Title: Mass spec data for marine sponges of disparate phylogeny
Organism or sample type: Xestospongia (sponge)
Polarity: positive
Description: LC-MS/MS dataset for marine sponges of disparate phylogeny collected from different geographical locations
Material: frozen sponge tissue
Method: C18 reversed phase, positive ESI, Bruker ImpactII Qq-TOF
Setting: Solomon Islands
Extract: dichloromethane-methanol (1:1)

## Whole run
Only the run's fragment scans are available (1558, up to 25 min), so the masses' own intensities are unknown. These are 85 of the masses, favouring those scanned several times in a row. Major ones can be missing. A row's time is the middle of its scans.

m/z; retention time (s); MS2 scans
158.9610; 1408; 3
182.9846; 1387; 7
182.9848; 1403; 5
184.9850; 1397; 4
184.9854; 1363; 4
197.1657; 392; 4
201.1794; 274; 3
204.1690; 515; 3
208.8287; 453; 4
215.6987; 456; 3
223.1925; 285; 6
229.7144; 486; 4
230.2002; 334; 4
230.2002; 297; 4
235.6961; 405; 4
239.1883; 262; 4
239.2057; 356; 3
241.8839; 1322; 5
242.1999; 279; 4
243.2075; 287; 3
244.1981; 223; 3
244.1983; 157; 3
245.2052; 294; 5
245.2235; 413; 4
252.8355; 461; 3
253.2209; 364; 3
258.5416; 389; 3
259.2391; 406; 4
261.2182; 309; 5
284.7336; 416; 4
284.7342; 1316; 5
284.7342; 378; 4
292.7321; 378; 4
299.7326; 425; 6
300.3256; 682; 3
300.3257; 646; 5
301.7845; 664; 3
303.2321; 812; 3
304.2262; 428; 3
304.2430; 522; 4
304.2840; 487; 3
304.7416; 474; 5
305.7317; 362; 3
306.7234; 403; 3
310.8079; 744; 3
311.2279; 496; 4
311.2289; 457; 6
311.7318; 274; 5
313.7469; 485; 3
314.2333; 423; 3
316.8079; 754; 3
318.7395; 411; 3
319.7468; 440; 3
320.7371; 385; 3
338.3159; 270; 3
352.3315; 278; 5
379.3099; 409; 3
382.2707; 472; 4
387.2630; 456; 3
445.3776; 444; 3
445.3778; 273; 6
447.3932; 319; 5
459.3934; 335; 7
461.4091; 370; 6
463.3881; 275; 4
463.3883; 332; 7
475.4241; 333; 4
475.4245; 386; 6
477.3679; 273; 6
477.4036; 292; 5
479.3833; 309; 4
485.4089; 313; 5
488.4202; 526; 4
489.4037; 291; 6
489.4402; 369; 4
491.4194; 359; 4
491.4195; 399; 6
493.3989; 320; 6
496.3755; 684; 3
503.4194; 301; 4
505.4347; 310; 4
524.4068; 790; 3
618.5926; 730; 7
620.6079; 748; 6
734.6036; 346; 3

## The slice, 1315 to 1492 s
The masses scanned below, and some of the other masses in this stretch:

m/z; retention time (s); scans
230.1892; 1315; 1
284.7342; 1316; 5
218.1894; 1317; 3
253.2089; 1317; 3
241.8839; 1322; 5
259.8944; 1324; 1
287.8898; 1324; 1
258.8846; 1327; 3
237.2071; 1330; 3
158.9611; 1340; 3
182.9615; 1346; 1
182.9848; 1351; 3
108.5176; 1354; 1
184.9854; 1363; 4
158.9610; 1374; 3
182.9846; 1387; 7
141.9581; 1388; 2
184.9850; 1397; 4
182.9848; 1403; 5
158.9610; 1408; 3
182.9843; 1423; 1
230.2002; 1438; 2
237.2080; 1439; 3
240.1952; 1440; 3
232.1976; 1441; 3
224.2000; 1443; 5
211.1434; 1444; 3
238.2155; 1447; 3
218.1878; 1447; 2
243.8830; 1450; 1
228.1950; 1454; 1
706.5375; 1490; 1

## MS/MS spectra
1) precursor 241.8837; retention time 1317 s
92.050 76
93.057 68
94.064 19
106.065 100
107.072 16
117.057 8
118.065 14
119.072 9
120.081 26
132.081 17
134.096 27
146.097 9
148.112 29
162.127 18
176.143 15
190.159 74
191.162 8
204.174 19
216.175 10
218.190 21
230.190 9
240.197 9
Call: No annotation.

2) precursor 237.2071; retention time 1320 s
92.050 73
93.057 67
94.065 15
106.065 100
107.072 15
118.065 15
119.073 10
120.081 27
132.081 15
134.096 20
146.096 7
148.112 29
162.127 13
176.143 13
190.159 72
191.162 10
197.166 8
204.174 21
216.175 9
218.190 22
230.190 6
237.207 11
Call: Low-mass fragments fit 162.127 C11H16N+, 148.112 C10H14N+, 134.096 C9H12N+, 106.065 C7H8N+, 94.065 C6H8N+, 92.050 C6H6N+. Formula candidates: C13H25N4+, score 0.12.

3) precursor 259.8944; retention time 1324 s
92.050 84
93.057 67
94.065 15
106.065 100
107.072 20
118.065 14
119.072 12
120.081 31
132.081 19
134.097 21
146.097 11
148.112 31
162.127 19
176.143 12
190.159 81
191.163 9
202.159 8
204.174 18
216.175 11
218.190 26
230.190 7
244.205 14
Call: No annotation.

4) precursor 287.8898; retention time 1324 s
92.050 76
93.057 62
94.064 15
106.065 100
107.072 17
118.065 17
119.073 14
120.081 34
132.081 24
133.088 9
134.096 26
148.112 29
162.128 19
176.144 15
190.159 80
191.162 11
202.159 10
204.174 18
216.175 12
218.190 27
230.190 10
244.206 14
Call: Unassigned.

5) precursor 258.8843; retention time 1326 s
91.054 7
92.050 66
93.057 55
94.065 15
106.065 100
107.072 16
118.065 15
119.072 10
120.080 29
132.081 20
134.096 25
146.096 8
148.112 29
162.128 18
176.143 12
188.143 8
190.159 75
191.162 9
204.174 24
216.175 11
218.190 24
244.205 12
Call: No confident match or formula.

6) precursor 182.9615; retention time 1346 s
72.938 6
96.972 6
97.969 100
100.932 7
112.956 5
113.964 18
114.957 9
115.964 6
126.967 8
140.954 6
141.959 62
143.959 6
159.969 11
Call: Reads as inorganic or metal-containing ion.

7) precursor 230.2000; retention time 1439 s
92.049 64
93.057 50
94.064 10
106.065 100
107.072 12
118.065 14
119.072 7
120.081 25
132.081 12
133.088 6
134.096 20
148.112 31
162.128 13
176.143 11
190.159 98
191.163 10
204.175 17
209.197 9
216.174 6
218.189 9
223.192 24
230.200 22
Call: No annotation.

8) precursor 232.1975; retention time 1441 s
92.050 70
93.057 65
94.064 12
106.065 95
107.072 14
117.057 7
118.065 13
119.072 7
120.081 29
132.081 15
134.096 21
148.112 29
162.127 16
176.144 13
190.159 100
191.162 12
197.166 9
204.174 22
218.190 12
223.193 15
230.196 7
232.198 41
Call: Unknown.

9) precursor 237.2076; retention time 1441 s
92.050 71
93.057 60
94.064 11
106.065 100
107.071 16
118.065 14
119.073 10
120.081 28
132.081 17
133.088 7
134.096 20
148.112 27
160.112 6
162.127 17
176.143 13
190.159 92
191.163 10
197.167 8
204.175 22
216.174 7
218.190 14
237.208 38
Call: Low-mass fragments fit 162.127 C11H16N+, 148.112 C10H14N+, 134.096 C9H12N+, 106.065 C7H8N+, 92.050 C6H6N+.

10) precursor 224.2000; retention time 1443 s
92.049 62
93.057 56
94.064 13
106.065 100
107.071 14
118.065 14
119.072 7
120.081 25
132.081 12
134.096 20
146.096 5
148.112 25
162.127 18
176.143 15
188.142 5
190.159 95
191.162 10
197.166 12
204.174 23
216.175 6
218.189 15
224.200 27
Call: C14H26NO+; most likely C14H25NO as [M+H]+. No structure assigned. This scan alone may not settle the call.
Assigned peaks: 224.200 = C14H26NO+ (precursor) | 176.143 = C12H18N+ | 162.127 = C11H16N+ | 106.065 = C7H8N+ | 94.064 = C6H8N+ | 92.049 = C6H6N+

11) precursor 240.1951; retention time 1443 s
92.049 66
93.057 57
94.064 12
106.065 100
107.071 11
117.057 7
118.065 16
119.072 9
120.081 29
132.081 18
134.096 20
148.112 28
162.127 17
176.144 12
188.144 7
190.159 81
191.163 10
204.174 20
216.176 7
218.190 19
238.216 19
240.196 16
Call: Neutral losses: 2 H2O to 204.174. Formula candidates: C14H26NO2+, score 0.88. The first would be C14H25NO2 as [M+H]+. If C14H26NO2+: assigned product ions: 204.174 C14H22N+, 188.144 C13H18N+, 176.144 C12H18N+, 162.127 C11H16N+, 132.081 C9H10N+, 118.065 C8H8N+, 106.065 C7H8N+, 94.064 C6H8N+, 92.049 C6H6N+.

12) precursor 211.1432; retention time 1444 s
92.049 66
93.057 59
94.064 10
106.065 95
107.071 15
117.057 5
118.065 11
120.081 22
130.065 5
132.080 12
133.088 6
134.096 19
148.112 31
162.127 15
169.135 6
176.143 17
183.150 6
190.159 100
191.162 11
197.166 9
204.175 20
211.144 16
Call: C11H19N2O2+; most likely C11H18N2O2 as [M+H]+. No structure assigned.
Assigned peaks: 211.144 = C11H19N2O2+ (precursor) | 183.150 = C10H19N2O+ (CO lost) | 169.135 = C9H17N2O+ (C2H2O lost) | 148.112 = C10H14N+ (CH5NO2 lost) | 134.096 = C9H12N+ (C2H7NO2 lost) | 132.080 = C9H10N+ | 130.065 = C9H8N+ | 118.065 = C8H8N+ | 106.065 = C7H8N+ | 94.064 = C6H8N+ | 92.049 = C6H6N+

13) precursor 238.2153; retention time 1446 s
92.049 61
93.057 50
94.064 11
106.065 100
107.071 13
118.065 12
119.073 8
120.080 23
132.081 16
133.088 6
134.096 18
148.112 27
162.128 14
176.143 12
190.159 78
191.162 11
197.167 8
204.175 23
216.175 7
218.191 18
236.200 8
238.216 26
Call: Formula candidates: C15H28NO+, score 0.26.

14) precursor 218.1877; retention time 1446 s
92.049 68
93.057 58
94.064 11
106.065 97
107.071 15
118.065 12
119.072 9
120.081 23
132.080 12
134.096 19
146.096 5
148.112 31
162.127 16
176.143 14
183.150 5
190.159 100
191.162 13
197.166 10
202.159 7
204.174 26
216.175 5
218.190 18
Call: C15H24N+; most likely C15H23N as [M+H]+. No structure assigned.
Assigned peaks: 218.190 = C15H24N+ (precursor) | 204.174 = C14H22N+ (CH2 lost) | 202.159 = C14H20N+ (CH4 lost) | 176.143 = C12H18N+ (C3H6 lost) | 162.127 = C11H16N+ (C4H8 lost) | 148.112 = C10H14N+ (C5H10 lost) | 146.096 = C10H12N+ (C5H12 lost) | 134.096 = C9H12N+ (C6H12 lost) | 132.080 = C9H10N+ (C6H14 lost) | 118.065 = C8H8N+ | 106.065 = C7H8N+ | 94.064 = C6H8N+ | 92.049 = C6H6N+

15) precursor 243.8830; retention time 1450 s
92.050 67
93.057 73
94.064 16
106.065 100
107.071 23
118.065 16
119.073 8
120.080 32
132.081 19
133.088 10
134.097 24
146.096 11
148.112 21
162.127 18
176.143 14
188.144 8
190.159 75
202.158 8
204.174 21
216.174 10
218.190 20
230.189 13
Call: No confident match or formula.

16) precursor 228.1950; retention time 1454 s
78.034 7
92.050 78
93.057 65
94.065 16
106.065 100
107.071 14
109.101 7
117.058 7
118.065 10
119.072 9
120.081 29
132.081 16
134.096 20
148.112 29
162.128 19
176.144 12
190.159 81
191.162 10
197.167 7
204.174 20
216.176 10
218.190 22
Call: Low-mass fragments fit 109.101 C8H13+. Formula candidates: C13H26NO2+, score 0.43.

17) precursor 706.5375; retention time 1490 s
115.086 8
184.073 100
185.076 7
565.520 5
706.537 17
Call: Ion formula probably C38H77NO8P+. Likely class: Glycerophospholipids.
Assigned peaks: 706.537 = C38H77NO8P+ (precursor) | 565.520 = C36H69O4+ | 184.073 = C5H15NO4P+

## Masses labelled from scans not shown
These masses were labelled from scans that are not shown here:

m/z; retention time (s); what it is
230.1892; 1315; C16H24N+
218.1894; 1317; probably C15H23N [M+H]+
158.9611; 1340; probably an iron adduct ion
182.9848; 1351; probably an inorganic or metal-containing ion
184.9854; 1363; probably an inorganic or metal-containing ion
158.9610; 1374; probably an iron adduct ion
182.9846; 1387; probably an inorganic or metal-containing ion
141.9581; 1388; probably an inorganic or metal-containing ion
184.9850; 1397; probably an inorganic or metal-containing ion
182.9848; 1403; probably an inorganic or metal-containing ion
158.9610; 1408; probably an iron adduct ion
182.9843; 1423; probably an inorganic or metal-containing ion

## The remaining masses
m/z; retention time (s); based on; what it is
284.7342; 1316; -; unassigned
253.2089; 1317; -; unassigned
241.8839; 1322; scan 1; unassigned
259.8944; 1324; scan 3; unassigned
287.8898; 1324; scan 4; unassigned
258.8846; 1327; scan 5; unassigned
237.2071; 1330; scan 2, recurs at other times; unassigned (perhaps background, or a peak's tail)
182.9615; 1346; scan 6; probably an inorganic or metal-containing ion
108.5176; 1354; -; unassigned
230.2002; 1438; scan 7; unassigned
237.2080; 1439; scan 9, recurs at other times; unassigned (perhaps background, or a peak's tail)
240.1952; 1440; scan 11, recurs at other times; unassigned (perhaps background, or a peak's tail)
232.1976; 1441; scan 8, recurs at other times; unassigned (perhaps background, or a peak's tail)
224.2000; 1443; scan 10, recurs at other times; probably C14H25NO [M+H]+ (perhaps background, or a peak's tail)
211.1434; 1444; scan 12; probably C11H18N2O2 [M+H]+
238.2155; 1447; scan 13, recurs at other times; unassigned (perhaps background, or a peak's tail)
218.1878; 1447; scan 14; probably C15H23N [M+H]+
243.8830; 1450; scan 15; unassigned
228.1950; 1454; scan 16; unassigned
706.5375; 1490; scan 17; tentatively C38H77NO8P+